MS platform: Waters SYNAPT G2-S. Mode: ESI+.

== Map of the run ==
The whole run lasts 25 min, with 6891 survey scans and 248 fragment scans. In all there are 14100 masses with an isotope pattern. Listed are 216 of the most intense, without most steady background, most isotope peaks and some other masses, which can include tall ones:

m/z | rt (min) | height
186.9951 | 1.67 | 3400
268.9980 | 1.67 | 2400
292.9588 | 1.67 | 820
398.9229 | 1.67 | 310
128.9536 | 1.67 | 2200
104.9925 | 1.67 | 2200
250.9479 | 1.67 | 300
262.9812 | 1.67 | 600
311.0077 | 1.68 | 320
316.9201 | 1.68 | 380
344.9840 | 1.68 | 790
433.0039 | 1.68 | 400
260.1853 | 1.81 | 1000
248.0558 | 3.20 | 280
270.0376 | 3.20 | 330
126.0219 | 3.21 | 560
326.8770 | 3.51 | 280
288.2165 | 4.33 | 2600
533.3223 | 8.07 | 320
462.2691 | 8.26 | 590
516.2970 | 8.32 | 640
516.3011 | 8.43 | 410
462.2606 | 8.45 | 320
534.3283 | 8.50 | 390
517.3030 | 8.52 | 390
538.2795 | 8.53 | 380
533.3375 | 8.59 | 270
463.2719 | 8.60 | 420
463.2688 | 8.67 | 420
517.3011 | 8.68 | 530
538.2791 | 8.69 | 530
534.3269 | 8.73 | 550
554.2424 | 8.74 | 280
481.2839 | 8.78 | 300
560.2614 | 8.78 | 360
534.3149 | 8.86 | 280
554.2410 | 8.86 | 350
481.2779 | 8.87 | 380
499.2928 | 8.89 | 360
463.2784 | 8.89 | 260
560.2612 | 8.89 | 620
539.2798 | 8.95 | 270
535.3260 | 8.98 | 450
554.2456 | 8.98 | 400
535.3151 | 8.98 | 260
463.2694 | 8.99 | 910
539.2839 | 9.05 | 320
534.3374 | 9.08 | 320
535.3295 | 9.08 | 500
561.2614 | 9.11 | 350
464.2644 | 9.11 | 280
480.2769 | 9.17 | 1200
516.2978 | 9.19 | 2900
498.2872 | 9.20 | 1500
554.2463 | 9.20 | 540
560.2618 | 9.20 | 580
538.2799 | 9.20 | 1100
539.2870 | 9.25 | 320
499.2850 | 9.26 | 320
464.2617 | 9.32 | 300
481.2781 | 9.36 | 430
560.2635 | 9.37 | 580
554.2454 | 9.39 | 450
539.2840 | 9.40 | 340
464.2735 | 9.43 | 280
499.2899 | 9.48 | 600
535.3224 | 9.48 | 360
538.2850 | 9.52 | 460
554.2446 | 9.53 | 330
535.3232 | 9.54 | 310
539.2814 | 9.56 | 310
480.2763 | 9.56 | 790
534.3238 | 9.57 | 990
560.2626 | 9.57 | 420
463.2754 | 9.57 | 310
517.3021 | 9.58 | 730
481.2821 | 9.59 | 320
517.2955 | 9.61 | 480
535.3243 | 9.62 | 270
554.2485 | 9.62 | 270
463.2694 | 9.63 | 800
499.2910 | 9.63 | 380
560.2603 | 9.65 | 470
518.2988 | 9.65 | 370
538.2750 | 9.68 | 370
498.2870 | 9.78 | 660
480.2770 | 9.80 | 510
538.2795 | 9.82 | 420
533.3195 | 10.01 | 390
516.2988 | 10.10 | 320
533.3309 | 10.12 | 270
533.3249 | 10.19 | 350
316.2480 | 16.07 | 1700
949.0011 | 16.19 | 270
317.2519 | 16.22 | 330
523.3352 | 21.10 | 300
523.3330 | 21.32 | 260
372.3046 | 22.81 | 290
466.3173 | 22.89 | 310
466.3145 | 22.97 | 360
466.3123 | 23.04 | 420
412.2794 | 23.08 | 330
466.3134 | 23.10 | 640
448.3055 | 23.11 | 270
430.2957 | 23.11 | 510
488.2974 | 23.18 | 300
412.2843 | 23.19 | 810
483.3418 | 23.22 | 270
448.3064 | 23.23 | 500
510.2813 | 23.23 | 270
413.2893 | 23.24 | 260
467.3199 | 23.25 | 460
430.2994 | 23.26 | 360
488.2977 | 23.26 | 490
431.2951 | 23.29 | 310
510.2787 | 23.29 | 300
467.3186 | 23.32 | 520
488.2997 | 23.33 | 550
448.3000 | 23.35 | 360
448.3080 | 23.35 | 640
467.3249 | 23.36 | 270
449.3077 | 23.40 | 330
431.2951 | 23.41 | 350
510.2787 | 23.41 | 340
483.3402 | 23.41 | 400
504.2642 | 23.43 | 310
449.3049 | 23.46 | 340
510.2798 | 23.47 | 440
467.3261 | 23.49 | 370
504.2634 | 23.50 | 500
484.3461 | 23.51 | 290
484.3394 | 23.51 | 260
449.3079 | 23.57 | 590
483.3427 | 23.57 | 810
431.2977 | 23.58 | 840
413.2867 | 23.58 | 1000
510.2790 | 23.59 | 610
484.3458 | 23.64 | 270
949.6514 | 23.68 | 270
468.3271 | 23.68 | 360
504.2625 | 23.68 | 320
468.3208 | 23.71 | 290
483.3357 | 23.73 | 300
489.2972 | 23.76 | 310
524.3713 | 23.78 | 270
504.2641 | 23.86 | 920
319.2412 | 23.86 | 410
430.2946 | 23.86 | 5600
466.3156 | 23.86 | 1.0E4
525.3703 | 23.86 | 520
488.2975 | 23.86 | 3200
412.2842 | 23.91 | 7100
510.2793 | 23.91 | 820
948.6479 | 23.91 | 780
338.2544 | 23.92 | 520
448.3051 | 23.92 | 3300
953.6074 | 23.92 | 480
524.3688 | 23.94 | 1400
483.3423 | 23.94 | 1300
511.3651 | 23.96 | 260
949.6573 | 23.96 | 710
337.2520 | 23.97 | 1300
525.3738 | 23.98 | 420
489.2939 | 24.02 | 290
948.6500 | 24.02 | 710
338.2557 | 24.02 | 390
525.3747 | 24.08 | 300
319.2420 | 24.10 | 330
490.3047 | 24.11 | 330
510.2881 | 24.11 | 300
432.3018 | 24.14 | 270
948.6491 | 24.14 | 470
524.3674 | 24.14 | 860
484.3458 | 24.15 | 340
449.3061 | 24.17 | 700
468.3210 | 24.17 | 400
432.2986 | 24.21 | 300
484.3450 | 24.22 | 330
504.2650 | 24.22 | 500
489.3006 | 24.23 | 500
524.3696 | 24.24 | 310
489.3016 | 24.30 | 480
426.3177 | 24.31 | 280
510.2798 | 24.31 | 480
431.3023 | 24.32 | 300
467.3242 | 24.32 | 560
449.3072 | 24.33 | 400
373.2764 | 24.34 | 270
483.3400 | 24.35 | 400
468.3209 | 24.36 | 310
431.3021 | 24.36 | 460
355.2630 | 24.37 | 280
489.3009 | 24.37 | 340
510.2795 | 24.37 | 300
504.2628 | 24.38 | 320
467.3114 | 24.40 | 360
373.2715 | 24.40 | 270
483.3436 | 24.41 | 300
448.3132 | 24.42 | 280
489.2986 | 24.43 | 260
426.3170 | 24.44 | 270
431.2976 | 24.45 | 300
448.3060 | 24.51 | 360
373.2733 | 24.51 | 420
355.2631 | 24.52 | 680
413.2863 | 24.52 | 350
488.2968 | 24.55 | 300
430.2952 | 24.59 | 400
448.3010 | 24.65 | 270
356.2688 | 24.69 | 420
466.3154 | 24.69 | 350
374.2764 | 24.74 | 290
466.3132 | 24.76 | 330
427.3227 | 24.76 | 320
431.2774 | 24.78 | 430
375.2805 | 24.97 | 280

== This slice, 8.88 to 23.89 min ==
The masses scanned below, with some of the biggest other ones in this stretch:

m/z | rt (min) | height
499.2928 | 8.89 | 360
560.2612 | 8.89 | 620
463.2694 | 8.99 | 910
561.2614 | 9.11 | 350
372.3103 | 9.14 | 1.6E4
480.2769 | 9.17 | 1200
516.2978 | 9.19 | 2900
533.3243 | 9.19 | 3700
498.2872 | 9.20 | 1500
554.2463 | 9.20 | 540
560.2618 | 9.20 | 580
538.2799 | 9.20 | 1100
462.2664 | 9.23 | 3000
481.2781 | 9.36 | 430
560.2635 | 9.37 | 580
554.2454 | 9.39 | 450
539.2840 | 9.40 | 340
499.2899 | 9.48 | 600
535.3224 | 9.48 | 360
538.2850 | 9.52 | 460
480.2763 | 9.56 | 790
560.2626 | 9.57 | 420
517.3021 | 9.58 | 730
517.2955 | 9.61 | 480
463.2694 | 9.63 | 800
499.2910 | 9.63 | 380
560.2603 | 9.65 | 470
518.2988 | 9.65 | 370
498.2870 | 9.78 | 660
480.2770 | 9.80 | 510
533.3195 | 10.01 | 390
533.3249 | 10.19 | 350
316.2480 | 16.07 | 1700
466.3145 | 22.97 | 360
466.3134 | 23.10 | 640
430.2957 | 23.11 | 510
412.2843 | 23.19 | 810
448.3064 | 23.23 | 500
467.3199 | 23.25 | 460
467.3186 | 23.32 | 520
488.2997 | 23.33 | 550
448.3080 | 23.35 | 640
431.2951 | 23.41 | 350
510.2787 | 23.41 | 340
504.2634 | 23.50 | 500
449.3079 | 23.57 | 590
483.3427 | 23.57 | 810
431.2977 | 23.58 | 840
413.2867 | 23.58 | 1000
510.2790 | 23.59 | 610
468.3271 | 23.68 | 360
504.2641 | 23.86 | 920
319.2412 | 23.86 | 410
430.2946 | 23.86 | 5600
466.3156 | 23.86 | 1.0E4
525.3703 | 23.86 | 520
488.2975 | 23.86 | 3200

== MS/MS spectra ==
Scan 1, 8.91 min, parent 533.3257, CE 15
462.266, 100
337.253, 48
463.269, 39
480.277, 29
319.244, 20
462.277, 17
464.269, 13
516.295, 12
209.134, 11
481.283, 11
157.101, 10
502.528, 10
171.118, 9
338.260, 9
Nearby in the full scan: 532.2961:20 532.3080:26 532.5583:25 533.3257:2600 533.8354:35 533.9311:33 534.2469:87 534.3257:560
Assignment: Taurocholic acid, CC(CCC(=O)NCCS(=O)(=O)O)C1CCC2C3C(O)CC4CC(O)CCC4(C)C3CC(O)C12C or a close isomer (C26H45NO7S, [M+NH4]+). Estimated probability 0.93. Class: Steroids and steroid derivatives.
Possible structures for C26H45NO7S [M+NH4]+ (probability): Taurocholic acid, CC(CCC(=O)NCCS(=O)(=O)O)C1CCC2C3C(O)CC4CC(O)CCC4(C)C3CC(O)C12C, p=0.44 | CC(CCC(=O)NCCS(=O)(=O)O)C1CCC2C3(O)CCC4CC(O)CCC4(C)C3CC(O)C12C, p=0.10 | other, p=0.46
Annotated peaks: 157.101 C12H13+ | 462.266 C26H40NO4S+ | 480.277 C26H42NO5S+ (loss of 2 H2O + NH3) | 516.295 C26H46NO7S+ (loss of NH3)

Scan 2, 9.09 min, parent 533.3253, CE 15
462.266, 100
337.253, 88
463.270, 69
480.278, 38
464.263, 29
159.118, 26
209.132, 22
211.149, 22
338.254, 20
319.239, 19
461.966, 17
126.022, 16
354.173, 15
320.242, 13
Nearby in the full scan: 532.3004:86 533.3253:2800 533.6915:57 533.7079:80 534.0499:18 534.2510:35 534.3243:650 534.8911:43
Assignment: Taurocholic acid, CC(CCC(=O)NCCS(=O)(=O)O)C1CCC2C3C(O)CC4CC(O)CCC4(C)C3CC(O)C12C or a close isomer (C26H45NO7S, [M+NH4]+). Estimated probability 0.93. Class: Steroids and steroid derivatives.
Possible structures for C26H45NO7S [M+NH4]+ (probability): Taurocholic acid, CC(CCC(=O)NCCS(=O)(=O)O)C1CCC2C3C(O)CC4CC(O)CCC4(C)C3CC(O)C12C, p=0.44 | CC(CCC(=O)NCCS(=O)(=O)O)C1CCC2C3(O)CCC4CC(O)CCC4(C)C3CC(O)C12C, p=0.11 | CC(CCC(=O)NCCS(=O)(=O)O)C1CCC2(O)C3C(O)CC4CC(O)CCC4(C)C3CCC12C, p=0.04 | CC1CC(O)CC2CC(O)C3C(CC(O)C4(C)C(C(C)CCC(=O)NCCS(=O)(=O)O)CCC34)C12, p=0.03 | other, p=0.38
Annotated peaks: 126.022 C2H8NO3S+ | 462.266 C26H40NO4S+ | 463.270 C23H43O7S+ (loss of C3H6N2) | 464.263 C22H42NO7S+ (loss of C4H7N) | 480.278 C26H42NO5S+ (loss of 2 H2O + NH3)

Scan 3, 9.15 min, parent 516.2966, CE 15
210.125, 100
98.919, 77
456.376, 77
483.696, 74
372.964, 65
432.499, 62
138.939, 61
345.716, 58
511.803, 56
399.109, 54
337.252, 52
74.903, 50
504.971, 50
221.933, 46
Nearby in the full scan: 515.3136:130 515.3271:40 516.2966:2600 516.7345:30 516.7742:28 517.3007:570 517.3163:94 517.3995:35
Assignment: This mass peaks at the same time as that of scan 1, whose fragments include this mass, so it may be a piece broken off in the ion source. Going by this scan only: Ion formula probably C26H46NO7S+. This ion alone may not settle the call. Some main peaks are unassigned, so the spectrum may be mixed.

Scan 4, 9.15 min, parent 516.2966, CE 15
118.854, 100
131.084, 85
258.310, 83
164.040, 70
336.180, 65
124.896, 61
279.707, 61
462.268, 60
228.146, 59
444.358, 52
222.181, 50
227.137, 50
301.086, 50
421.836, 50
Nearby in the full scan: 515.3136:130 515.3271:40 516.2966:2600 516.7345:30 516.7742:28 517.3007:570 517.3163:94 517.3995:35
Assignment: This mass peaks at the same time as that of scan 1, whose fragments include this mass, so it may be a piece broken off in the ion source. From this scan alone: Ion formula C26H46NO7S+; adduct and structure open. This ion alone may not settle the call. Some main peaks are unassigned, so the spectrum may be mixed.

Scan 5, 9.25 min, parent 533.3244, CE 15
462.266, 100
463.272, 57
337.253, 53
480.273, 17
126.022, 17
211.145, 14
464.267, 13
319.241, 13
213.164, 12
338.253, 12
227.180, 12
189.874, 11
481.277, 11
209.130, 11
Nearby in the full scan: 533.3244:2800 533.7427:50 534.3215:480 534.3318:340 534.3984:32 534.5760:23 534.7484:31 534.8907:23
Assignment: Tentative: Taurocholic acid (C26H45NO7S, [M+NH4]+), CC(CCC(=O)NCCS(=O)(=O)O)C1CCC2C3C(O)CC4CC(O)CCC4(C)C3CC(O)C12C, or a close isomer.
Annotated peaks: 126.022 C2H8NO3S+ | 213.164 C16H21+ | 462.266 C26H40NO4S+ | 463.272 C23H43O7S+ (loss of C3H6N2)

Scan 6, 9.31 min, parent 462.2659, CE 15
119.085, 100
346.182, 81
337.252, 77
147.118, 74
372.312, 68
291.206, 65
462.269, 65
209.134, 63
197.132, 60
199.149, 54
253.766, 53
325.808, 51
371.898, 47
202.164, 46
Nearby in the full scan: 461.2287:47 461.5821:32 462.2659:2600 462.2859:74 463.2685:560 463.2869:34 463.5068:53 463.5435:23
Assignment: This mass peaks at the same time as that of scan 1, which has this ion among its fragments, so it may be a piece formed before the scan. Going by this scan only: Ion formula C26H40NO4S+; adduct and structure open. Possibly formed in the source.

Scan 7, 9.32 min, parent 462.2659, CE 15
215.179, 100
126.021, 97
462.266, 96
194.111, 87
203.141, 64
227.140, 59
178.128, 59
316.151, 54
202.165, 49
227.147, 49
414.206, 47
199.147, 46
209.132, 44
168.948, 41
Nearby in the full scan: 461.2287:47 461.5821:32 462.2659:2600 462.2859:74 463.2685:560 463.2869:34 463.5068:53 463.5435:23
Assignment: This mass peaks at the same time as that of scan 1, which has this ion among its fragments, so it may be a piece broken off in the ion source. Going by this scan only: Ion formula C26H40NO4S+; adduct and structure open. Possibly formed in the source. Estimated probability 0.94.
Annotated peaks: 126.021 C2H8NO3S+ | 199.147 C15H19+ | 203.141 C14H19O+ | 209.132 C16H17+ | 215.179 C16H23+ | 227.140 C16H19O+ | 227.147 C13H23OS+ | 316.151 C18H22NO4+ | 414.206 C24H32NO3S+ | 462.266 C26H40NO4S+ (precursor)

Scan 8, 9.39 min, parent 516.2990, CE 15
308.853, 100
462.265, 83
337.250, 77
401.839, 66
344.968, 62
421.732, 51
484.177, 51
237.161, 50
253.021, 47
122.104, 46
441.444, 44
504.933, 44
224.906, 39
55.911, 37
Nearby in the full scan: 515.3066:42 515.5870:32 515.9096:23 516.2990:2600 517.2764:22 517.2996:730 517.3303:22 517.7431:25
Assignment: This mass peaks at the same time as that of scan 1, whose fragments include this mass, so it may be a piece broken off in the ion source. Without that clue: Ion formula probably C26H46NO7S+. Some main peaks are unassigned, so the spectrum may be mixed.

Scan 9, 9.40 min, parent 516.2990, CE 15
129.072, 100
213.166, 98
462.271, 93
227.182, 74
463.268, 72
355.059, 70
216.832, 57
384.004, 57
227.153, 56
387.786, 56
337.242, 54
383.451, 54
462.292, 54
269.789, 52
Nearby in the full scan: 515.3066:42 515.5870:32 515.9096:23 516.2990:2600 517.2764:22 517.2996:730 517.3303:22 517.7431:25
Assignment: This mass peaks at the same time as that of scan 1, which has this ion among its fragments, so it may be a piece formed before the scan. Without that clue: Ion formula probably C26H46NO7S+. Some main peaks are unassigned, so the spectrum may be mixed.

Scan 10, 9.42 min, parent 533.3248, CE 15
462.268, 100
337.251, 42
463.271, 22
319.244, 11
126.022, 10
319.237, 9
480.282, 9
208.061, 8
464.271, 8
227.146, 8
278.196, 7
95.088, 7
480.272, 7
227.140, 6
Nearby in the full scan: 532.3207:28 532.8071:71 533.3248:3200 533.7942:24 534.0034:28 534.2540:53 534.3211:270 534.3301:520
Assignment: C26H45NO7S, [M+NH4]+: Taurocholic acid or an isomer (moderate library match). CC(CCC(=O)NCCS(=O)(=O)O)C1CCC2C3C(O)CC4CC(O)CCC4(C)C3CC(O)C12C.
Annotated peaks: 126.022 C2H8NO3S+ | 227.146 C13H23OS+ | 462.268 C26H40NO4S+

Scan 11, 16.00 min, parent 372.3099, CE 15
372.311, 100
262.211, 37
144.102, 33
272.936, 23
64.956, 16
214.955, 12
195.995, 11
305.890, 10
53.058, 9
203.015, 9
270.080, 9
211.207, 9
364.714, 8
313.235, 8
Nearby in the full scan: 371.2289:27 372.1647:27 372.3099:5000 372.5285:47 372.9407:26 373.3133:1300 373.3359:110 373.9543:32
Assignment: Ion formula C21H42NO4+; adduct and structure open. This scan alone may not settle the call.

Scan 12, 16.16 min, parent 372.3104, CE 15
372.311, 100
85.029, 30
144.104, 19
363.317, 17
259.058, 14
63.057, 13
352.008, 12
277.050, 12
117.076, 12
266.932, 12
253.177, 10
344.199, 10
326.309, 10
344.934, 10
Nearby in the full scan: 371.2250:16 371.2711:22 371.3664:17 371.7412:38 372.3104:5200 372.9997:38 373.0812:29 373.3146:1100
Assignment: Ion formula C21H42NO4+; adduct and structure open. This scan alone may not settle the call.

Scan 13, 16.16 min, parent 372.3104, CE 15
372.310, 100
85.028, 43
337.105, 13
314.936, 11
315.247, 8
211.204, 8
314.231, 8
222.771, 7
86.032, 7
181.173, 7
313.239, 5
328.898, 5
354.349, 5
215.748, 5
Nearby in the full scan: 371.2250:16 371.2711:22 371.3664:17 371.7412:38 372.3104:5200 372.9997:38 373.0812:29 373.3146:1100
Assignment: Ion formula C21H42NO4+; adduct and structure open.

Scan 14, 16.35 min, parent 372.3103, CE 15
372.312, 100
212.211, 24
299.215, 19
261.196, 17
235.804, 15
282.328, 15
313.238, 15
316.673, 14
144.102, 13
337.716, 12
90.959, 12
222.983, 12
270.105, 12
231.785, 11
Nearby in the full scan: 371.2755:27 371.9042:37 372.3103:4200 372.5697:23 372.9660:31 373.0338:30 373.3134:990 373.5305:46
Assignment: Ion formula C21H42NO4+; adduct and structure open. This scan alone may not settle the call.

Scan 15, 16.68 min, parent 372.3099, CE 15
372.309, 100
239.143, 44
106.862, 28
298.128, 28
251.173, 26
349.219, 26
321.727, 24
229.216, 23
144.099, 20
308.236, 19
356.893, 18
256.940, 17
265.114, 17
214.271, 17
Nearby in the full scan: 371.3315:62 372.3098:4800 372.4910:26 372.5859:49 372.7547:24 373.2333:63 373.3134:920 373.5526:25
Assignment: Ion formula probably C21H42NO4+. This spectrum alone may not be enough to confirm it. Some main peaks are unassigned, so the spectrum may be mixed.

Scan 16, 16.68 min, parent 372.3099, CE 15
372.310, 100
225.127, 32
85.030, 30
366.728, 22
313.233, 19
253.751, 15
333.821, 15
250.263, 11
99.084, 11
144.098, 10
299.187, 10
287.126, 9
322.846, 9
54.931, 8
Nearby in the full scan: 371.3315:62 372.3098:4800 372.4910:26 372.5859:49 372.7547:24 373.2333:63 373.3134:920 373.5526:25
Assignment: Ion formula probably C21H42NO4+. This spectrum alone may not be enough to confirm it.

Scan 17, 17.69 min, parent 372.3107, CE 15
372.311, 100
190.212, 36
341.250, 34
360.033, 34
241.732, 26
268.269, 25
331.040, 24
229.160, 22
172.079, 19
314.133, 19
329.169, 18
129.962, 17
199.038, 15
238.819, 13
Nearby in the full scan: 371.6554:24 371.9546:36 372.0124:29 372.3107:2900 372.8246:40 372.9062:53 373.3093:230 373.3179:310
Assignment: Ion formula probably C21H42NO4+. This spectrum alone may not be enough to confirm it. Some main peaks are unassigned, so the spectrum may be mixed.

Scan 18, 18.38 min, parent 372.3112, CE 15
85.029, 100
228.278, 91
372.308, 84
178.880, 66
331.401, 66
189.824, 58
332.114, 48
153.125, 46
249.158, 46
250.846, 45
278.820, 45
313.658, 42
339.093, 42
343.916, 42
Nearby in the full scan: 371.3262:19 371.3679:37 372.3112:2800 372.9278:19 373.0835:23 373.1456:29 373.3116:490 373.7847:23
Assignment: No formula scored well. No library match.

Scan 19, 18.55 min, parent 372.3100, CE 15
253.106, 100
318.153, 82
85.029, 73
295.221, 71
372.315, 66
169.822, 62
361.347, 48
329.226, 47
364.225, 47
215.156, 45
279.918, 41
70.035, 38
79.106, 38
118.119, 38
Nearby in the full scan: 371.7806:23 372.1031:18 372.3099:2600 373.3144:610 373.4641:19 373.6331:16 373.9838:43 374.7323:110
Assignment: No formula scored well. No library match.

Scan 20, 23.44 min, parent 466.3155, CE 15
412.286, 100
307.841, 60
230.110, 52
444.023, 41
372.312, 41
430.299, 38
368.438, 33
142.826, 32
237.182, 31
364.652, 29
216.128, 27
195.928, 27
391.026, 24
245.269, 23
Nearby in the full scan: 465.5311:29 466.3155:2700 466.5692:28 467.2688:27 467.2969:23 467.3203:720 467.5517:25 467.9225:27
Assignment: Tentatively glycocholic acid, CC(CCC(=O)NCC(=O)O)C1CCC2C3C(O)CC4CC(O)CCC4(C)C3CC(O)C12C or a related isomer (C26H43NO6, [M+H]+). Some main peaks are unassigned, so the spectrum may be mixed.

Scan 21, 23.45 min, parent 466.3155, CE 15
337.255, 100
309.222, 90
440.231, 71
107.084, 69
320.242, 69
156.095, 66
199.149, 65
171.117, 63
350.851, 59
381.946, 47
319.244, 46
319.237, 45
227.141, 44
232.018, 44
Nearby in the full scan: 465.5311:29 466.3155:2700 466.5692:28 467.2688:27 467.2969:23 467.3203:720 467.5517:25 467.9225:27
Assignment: Ion formula probably C26H44NO6+. Some main peaks are unassigned, so the spectrum may be mixed.

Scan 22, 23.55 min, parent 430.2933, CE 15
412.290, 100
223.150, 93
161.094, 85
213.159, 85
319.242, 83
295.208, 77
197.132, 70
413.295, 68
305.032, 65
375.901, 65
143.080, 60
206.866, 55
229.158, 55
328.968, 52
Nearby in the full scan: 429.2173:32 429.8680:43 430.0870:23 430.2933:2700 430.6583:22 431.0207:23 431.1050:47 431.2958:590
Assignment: Ion formula probably C26H40NO4+. This spectrum alone may not be enough to confirm it. Some main peaks are unassigned, so the spectrum may be mixed.

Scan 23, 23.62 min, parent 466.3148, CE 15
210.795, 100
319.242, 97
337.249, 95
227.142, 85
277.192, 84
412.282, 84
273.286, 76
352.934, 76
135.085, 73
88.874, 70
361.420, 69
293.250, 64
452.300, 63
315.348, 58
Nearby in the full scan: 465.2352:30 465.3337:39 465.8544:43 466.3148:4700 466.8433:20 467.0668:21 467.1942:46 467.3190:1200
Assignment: Ion formula probably C26H44NO6+. This scan alone may not settle the call. Some main peaks are unassigned, so the spectrum may be mixed.

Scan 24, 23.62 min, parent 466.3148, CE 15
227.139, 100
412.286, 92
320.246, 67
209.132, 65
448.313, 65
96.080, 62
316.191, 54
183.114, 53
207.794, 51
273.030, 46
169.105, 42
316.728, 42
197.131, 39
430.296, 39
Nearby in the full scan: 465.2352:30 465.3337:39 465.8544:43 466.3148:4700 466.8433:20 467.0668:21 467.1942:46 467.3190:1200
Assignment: Ion formula probably C26H44NO6+. Some main peaks are unassigned, so the spectrum may be mixed.

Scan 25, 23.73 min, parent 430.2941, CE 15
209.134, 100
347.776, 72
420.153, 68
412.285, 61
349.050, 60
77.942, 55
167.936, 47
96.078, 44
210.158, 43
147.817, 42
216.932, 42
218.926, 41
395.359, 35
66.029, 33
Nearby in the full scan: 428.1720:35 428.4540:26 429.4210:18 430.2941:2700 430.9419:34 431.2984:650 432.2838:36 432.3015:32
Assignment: Appears at about the same time as scan 24, whose fragments include this mass, so it may be a piece broken off in the ion source. From this scan alone: Ion formula probably C26H40NO4+. This scan alone may not settle the call. Some main peaks are unassigned, so the spectrum may be mixed.

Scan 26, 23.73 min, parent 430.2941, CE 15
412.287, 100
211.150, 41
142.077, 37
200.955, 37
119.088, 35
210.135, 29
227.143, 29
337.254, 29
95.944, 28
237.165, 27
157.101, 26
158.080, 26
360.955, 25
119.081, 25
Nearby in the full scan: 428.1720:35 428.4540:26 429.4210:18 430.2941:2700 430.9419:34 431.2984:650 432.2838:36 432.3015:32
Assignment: Appears at about the same time as scan 24, whose fragments include this mass, so it may be a piece formed before the scan. Going by this scan only: Ion formula probably C26H40NO4+. This scan alone may not settle the call. Some main peaks are unassigned, so the spectrum may be mixed.

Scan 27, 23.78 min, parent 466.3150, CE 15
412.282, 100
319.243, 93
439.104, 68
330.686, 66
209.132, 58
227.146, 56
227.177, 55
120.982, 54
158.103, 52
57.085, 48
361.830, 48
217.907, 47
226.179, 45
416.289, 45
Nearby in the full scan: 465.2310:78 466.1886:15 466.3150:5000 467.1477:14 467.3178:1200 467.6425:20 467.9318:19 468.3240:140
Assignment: Tentatively glycocholic acid, CC(CCC(=O)NCC(=O)O)C1CCC2C3C(O)CC4CC(O)CCC4(C)C3CC(O)C12C or a related isomer (C26H43NO6, [M+H]+). Some main peaks are unassigned, so the spectrum may be mixed.

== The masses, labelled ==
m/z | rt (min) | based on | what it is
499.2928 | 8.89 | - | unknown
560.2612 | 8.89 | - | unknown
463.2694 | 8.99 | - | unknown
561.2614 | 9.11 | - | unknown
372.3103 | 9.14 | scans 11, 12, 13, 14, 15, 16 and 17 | probably C21H42NO4+
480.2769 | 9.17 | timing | probably [M+H-2H2O]+ of the molecule that gives 533.3243 (Taurocholic acid or an isomer)
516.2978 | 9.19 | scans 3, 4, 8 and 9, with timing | C26H46NO7S+, probably an in-source fragment of the molecule that gives 533.3243 (Taurocholic acid or an isomer)
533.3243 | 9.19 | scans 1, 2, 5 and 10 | Taurocholic acid or an isomer, C26H45NO7S [M+NH4]+
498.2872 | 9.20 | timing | probably [M+H-H2O]+ of the molecule that gives 533.3243 (Taurocholic acid or an isomer)
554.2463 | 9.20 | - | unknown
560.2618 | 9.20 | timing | probably [M+2Na-H]+ of the molecule that gives 533.3243 (Taurocholic acid or an isomer)
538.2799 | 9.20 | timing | probably [M+Na]+ of the molecule that gives 533.3243 (Taurocholic acid or an isomer)
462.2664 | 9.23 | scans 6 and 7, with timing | C26H40NO4S+, probably an in-source fragment of the molecule that gives 533.3243 (Taurocholic acid or an isomer)
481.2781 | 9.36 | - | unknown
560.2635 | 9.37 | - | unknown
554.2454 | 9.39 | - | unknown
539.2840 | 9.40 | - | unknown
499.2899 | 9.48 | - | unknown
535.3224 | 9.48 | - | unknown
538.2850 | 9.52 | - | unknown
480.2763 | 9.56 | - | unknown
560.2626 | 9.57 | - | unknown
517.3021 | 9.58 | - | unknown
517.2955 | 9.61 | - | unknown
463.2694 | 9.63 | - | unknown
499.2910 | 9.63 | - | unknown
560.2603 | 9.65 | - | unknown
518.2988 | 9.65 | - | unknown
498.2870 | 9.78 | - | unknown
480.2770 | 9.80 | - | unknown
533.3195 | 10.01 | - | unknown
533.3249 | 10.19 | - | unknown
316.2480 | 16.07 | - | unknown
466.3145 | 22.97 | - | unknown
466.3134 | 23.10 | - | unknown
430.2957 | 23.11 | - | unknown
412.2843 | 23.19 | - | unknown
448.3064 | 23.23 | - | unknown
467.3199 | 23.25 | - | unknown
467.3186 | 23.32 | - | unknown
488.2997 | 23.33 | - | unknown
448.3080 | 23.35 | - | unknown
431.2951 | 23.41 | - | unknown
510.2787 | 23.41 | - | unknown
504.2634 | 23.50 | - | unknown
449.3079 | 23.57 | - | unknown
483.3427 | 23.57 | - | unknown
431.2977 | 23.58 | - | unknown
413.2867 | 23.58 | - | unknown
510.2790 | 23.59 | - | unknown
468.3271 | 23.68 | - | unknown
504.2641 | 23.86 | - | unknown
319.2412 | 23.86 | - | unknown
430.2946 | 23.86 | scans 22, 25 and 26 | tentatively C26H40NO4+ (the spectrum may be mixed)
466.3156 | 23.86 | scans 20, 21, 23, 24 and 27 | tentatively glycocholic acid or an isomer, C26H43NO6 [M+H]+ (the spectrum may be mixed)
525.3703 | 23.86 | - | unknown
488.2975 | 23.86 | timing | probably [M+Na]+ of the molecule that gives 466.3156 (tentatively glycocholic acid or an isomer)

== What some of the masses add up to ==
- At 9.19 min, 7 masses probably come from one molecule, Taurocholic acid or an isomer (C26H45NO7S): 533.3243 [M+NH4]+, 538.2799 [M+Na]+, 498.2872 [M+H-H2O]+, 480.2769 [M+H-2H2O]+, 560.2618 [M+2Na-H]+, 462.2664 fragment and 516.2978 fragment.
- At 23.86 min, 2 masses probably come from one molecule, tentatively glycocholic acid or an isomer (C26H43NO6): 466.3156 [M+H]+ and 488.2975 [M+Na]+.